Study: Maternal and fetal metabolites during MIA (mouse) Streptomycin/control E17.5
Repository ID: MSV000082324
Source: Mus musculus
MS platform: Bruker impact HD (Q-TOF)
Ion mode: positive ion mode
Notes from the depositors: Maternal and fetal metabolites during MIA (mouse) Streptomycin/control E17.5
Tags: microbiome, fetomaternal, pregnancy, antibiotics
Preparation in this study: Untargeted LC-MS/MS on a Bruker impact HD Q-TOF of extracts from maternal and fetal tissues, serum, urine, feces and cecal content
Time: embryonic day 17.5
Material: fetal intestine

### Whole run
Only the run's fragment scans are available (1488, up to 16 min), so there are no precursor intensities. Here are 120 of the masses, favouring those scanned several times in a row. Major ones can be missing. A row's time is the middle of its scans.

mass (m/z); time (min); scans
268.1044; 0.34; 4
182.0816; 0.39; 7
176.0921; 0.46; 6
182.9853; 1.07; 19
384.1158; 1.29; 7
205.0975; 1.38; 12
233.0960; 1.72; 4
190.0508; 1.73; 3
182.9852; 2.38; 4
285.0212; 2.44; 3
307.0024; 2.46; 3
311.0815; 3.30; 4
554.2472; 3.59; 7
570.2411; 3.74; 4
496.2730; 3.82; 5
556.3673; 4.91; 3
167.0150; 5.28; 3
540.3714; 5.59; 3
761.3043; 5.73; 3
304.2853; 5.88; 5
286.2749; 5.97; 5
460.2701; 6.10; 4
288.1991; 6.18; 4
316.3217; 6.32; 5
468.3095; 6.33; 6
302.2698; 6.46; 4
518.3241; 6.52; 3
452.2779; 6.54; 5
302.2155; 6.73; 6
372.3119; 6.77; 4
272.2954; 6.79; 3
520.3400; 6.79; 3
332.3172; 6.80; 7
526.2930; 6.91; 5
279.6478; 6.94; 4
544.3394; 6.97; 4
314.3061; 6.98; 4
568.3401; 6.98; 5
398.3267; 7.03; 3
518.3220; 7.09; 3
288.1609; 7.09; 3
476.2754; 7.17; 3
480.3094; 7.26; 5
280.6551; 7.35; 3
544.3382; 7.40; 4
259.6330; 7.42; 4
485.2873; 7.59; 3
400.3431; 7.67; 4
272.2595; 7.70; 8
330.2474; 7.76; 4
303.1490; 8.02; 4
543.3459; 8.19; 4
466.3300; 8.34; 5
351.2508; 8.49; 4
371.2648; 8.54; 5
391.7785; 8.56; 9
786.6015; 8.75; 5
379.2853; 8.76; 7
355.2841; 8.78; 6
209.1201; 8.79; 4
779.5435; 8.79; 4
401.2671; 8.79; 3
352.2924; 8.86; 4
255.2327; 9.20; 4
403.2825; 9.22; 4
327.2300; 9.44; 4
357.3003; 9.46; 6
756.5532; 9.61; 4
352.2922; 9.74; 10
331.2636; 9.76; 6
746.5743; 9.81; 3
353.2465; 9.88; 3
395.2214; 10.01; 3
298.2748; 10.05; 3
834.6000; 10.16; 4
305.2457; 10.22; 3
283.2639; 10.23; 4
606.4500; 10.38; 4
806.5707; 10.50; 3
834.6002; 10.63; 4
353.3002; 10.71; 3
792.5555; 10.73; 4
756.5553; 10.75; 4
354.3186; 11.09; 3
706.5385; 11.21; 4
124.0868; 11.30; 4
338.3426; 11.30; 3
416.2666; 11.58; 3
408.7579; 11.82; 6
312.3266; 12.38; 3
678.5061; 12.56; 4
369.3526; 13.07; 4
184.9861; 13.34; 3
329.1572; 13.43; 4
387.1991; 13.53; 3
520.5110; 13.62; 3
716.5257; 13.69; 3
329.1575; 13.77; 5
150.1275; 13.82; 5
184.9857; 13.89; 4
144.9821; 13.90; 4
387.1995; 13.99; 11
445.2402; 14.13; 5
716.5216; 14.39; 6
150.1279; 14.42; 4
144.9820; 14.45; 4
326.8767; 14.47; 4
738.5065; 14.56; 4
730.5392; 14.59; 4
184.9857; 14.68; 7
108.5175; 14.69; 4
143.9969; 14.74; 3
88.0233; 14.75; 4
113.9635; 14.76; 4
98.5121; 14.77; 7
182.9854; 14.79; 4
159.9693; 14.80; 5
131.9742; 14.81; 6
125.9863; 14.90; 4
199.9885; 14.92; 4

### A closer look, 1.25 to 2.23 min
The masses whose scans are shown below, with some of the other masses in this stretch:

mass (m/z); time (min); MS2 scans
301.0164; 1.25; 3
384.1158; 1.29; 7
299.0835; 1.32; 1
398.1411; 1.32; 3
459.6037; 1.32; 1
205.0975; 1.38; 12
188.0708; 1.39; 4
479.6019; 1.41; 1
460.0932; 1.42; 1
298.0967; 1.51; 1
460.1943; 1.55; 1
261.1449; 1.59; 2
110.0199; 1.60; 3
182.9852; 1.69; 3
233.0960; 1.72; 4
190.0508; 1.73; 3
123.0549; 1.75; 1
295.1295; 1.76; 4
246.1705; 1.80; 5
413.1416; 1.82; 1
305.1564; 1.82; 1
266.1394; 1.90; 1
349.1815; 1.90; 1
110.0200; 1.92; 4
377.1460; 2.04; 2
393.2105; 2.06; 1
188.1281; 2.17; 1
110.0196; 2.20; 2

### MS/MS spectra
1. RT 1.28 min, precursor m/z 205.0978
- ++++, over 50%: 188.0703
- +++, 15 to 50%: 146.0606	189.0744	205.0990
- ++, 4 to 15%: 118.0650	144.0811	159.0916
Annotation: Likely Tryptophan, NC(Cc1c[nH]c2ccccc12)C(=O)O (C11H12N2O2, [M+H]+). Class: Indoles and derivatives.
Peak assignments: 118.0650 C8H8N+ from *c1c[nH]c2ccccc12 | 144.0811 C10H10N+ (CH3NO2 lost) | 146.0606 C9H8NO+ (C2H5NO lost) | 159.0916 C10H11N2+ tryptophan immonium | 188.0703 C11H10NO2+ (NH3 lost) | 205.0990 precursor
Candidates for C11H12N2O2 [M+H]+, with the chance of each: 83% Tryptophan, NC(Cc1c[nH]c2ccccc12)C(=O)O | 17% not listed

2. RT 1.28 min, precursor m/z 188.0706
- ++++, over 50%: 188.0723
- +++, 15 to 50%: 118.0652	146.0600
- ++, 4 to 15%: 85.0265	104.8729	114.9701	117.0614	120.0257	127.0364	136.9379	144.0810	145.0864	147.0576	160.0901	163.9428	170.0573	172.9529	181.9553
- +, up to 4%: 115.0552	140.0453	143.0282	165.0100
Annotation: Appears at about the same time as scan 1, and the two masses fit one molecule, C11H12N2O2, as [M+H]+ there and [M+H-NH3]+ here. From this scan alone: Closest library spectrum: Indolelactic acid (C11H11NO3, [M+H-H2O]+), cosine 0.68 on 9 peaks; too weak to name it. Formula candidates: C11H10NO2+, score 0.35. Precursor loses C2H2O to 146.0600, CO2 to 144.0810. Low-mass fragments fit 144.0810 C10H10N+, 118.0652 C8H8N+.

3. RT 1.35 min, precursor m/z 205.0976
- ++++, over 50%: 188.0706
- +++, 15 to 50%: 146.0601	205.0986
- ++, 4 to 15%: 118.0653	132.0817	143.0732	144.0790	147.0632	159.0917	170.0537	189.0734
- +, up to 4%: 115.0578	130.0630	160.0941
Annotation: C11H13N2O2+; most likely C11H12N2O2 as [M+H]+. No structure assigned. A better scan would help confirm this.
Peak assignments: 118.0653 C8H8N+ (C3H5NO2 lost) | 132.0817 C9H10N+ (C2H3NO2 lost) | 146.0601 C9H8NO+ (C2H5NO lost) | 159.0917 C10H11N2+ (CH2O2 lost) | 188.0706 C11H10NO2+ (NH3 lost) | 205.0986 precursor
Candidates for C11H12N2O2 [M+H]+, with the chance of each: 39% 2-(1H-indol-3-ylmethylamino)acetic acid, O=C(O)CNCc1c[nH]c2ccccc12 | 13% Tryptophan, NC(Cc1c[nH]c2ccccc12)C(=O)O | 48% not listed

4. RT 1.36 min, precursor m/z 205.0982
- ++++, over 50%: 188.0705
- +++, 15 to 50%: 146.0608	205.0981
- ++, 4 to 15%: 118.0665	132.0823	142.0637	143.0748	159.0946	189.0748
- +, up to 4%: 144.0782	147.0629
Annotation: C11H13N2O2+; most likely C11H12N2O2 as [M+H]+. No structure assigned. A better scan would help confirm this.
Peak assignments: 146.0608 C9H8NO+ (C2H5NO lost) | 188.0705 C11H10NO2+ (NH3 lost) | 205.0981 precursor
Candidates for C11H12N2O2 [M+H]+, with the chance of each: 29% 2-(1H-indol-3-ylmethylamino)acetic acid, O=C(O)CNCc1c[nH]c2ccccc12 | 71% not listed

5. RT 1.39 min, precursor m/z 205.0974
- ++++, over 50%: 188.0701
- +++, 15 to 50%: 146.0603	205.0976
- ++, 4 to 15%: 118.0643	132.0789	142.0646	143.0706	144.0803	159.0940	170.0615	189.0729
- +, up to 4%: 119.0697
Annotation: C11H13N2O2+; most likely C11H12N2O2 as [M+H]+. No structure assigned. A better scan would help confirm this.
Peak assignments: 118.0643 C8H8N+ (C3H5NO2 lost) | 142.0646 C10H8N+ (CH5NO2 lost) | 144.0803 C10H10N+ (CH3NO2 lost) | 146.0603 C9H8NO+ (C2H5NO lost) | 188.0701 C11H10NO2+ (NH3 lost) | 205.0976 precursor
Candidates for C11H12N2O2 [M+H]+, with the chance of each: 23% Tryptophan, NC(Cc1c[nH]c2ccccc12)C(=O)O | 77% not listed

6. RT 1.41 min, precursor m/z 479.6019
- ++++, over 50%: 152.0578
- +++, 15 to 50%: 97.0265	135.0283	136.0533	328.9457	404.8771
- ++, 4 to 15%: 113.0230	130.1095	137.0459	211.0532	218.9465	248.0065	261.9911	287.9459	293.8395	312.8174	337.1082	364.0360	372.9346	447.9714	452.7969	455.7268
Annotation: Low-mass fragments fit 137.0459 C5H5N4O+, 113.0230 C5H5O3+.

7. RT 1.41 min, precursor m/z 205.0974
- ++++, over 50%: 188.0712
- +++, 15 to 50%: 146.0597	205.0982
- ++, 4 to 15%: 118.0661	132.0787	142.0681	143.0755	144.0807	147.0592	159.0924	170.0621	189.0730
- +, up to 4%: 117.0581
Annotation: C11H13N2O2+; most likely C11H12N2O2 as [M+H]+. No structure assigned. A better scan would help confirm this.
Peak assignments: 144.0807 C10H10N+ (CH3NO2 lost) | 146.0597 C9H8NO+ (C2H5NO lost) | 159.0924 C10H11N2+ (CH2O2 lost) | 188.0712 C11H10NO2+ (NH3 lost) | 205.0982 precursor
Candidates for C11H12N2O2 [M+H]+, with the chance of each: 39% 2-(1H-indol-3-ylmethylamino)acetic acid, O=C(O)CNCc1c[nH]c2ccccc12 | 13% Tryptophan, NC(Cc1c[nH]c2ccccc12)C(=O)O | 48% not listed

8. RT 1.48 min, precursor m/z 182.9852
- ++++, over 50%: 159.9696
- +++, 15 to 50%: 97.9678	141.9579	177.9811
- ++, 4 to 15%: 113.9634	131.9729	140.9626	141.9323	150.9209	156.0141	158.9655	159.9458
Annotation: Reads as inorganic or metal-containing ion.

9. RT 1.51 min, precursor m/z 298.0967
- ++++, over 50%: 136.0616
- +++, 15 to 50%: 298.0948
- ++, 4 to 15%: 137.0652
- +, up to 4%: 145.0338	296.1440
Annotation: 5'-methylthioadenosine, CSCC1OC(n2cnc3c(N)ncnc32)C(O)C1O or a close isomer (C11H15N5O3S, [M+H]+).
Peak assignments: 136.0616 C5H6N5+ (C6H10O3S lost) | 298.0948 precursor
Candidates for C11H15N5O3S [M+H]+, with the chance of each: 46% 5'-methylthioadenosine, CSCC1OC(n2cnc3c(N)ncnc32)C(O)C1O | 54% not listed

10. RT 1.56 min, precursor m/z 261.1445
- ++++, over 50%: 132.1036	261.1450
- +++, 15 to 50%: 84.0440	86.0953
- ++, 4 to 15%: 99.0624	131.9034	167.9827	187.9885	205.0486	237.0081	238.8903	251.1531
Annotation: Ion formula C11H21N2O5+; adduct and structure open. A better scan would help confirm this.

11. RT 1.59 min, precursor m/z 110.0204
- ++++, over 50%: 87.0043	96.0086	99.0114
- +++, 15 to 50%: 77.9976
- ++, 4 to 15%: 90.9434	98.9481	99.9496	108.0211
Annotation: Reads as inorganic or metal-containing ion. A better scan would help confirm this.

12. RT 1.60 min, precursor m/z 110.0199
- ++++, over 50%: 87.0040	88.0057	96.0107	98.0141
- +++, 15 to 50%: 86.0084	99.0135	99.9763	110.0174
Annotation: Reads as inorganic or metal-containing ion. A better scan would help confirm this.

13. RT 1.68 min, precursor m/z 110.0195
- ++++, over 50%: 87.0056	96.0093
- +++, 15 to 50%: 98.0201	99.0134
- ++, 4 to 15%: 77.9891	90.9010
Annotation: Reads as inorganic or metal-containing ion. A better scan would help confirm this.

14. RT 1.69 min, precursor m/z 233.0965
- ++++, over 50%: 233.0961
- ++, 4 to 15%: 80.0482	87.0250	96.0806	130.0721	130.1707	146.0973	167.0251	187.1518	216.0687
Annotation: Ion formula C9H17N2O3S+; adduct and structure open. A better scan would help confirm this.

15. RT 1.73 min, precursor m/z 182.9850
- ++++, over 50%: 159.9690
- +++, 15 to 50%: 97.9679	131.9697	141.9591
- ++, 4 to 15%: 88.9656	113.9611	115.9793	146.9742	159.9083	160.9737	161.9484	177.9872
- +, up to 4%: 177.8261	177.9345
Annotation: Reads as inorganic or metal-containing ion.

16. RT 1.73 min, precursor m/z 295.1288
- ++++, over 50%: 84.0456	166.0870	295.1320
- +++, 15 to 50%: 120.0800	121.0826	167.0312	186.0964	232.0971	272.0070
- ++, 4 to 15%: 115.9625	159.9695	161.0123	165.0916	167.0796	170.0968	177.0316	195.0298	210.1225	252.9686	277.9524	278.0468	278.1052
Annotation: Precursor loses C5H7NO3 to 166.0870. Low-mass fragments fit 165.0916 C10H13O2+.

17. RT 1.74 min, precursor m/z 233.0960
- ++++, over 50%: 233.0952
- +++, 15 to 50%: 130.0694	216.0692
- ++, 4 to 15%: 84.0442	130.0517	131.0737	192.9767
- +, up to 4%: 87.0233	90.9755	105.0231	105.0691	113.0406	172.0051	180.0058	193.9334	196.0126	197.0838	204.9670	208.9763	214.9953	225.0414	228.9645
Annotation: Best ion formula, uncertain: C9H17N2O3S+.
Peak assignments: 84.0442 C4H6NO+ (C5H11NO2S lost) | 105.0691 C8H9+ | 130.0517 C8H6N2+• | 130.0694 C6H12NS+ (C3H5NO3 lost) | 216.0692 C9H14NO3S+ (NH3 lost) | 233.0952 precursor

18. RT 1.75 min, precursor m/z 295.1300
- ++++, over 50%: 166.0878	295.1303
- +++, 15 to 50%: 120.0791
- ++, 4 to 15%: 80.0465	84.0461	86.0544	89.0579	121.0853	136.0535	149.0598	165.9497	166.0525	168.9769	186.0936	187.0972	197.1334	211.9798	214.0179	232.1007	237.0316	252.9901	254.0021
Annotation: Tentatively Glutamylphenylalanine, NC(CCC(=O)NC(Cc1ccccc1)C(=O)O)C(=O)O (C14H18N2O5, [M+H]+).

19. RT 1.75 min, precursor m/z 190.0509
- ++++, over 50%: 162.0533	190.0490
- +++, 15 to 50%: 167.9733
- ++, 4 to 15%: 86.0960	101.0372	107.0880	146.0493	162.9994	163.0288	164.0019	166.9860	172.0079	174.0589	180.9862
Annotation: Best ion formula, uncertain: C10H8NO3+. A better scan would help confirm this.

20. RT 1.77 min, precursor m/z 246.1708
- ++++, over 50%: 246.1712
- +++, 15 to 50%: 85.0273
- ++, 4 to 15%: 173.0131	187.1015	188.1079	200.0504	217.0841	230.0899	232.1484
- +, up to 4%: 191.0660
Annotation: Ion formula C12H24NO4+; adduct and structure open. A better scan would help confirm this.

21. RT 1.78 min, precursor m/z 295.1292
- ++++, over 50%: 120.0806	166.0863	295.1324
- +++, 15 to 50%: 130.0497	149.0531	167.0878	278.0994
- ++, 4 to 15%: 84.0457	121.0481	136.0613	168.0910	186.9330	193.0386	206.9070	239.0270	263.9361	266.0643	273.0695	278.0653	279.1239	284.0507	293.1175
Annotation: Precursor loses C5H7NO3 to 166.0863. Low-mass fragments fit 130.0497 C5H8NO3+, 120.0806 C8H10N+. Often a marker: 120.0806 (phenylalanine immonium); isomers are possible.

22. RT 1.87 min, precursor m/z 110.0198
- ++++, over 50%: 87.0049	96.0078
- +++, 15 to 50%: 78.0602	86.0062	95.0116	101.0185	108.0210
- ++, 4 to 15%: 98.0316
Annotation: Reads as inorganic or metal-containing ion. A better scan would help confirm this.

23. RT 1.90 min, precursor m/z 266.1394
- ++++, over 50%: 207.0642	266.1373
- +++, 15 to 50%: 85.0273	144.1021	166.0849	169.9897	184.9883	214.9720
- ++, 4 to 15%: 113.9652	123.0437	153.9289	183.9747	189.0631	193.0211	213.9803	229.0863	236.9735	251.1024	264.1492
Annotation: Best ion formula, uncertain: C14H20NO4+.

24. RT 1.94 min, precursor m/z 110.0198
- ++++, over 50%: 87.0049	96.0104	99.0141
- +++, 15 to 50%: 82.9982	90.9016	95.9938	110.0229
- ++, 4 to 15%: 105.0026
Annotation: Reads as inorganic or metal-containing ion. A better scan would help confirm this.

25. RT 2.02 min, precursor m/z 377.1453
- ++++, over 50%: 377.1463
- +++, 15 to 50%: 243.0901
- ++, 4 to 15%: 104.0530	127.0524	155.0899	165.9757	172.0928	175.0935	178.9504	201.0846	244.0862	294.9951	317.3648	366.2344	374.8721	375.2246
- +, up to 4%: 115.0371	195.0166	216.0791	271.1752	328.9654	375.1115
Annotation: Best ion formula, uncertain: C17H21N4O6+.

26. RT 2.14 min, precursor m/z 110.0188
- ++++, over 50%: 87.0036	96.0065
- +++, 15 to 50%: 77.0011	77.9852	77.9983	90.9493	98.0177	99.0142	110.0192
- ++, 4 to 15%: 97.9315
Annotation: Reads as inorganic or metal-containing ion.

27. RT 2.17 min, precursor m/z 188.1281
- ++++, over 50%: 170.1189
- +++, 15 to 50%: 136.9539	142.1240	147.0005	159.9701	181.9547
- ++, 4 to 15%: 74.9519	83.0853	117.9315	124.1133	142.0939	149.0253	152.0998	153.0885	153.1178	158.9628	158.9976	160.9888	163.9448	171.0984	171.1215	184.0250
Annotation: Ion formula C9H18NO3+; adduct and structure open.

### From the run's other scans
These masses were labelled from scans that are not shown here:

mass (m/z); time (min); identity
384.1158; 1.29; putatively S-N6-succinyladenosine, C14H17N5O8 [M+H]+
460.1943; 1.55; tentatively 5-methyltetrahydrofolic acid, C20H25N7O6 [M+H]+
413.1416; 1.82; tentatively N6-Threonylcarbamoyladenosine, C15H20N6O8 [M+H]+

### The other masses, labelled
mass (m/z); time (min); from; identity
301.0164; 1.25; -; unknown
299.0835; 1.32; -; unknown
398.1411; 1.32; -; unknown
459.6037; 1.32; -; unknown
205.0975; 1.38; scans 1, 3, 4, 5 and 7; likely Tryptophan, C11H12N2O2 [M+H]+
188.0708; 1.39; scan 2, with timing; probably [M+H-NH3]+ of the molecule that gives 205.0975 (likely Tryptophan)
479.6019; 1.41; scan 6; unknown
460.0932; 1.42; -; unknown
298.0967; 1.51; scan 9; 5'-methylthioadenosine or an isomer, C11H15N5O3S [M+H]+
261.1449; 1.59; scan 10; probably C11H21N2O5+
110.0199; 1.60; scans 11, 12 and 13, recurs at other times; probably an inorganic or metal-containing ion (perhaps background, or a peak's tail)
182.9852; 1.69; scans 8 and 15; probably an inorganic or metal-containing ion
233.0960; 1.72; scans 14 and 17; probably C9H17N2O3S+
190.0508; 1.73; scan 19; tentatively C10H8NO3+
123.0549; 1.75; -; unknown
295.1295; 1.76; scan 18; tentatively Glutamylphenylalanine, C14H18N2O5 [M+H]+
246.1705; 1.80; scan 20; probably C12H24NO4+
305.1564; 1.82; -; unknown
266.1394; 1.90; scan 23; tentatively C14H20NO4+
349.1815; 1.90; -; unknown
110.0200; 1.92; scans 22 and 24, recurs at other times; probably an inorganic or metal-containing ion (perhaps background, or a peak's tail)
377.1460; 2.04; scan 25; tentatively C17H21N4O6+
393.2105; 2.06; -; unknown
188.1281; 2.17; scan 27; probably C9H18NO3+
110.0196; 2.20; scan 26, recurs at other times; probably an inorganic or metal-containing ion (perhaps background, or a peak's tail)

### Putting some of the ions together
- At 1.38 min, 2 masses probably come from one molecule, likely Tryptophan (C11H12N2O2): 205.0975 [M+H]+ and 188.0708 [M+H-NH3]+.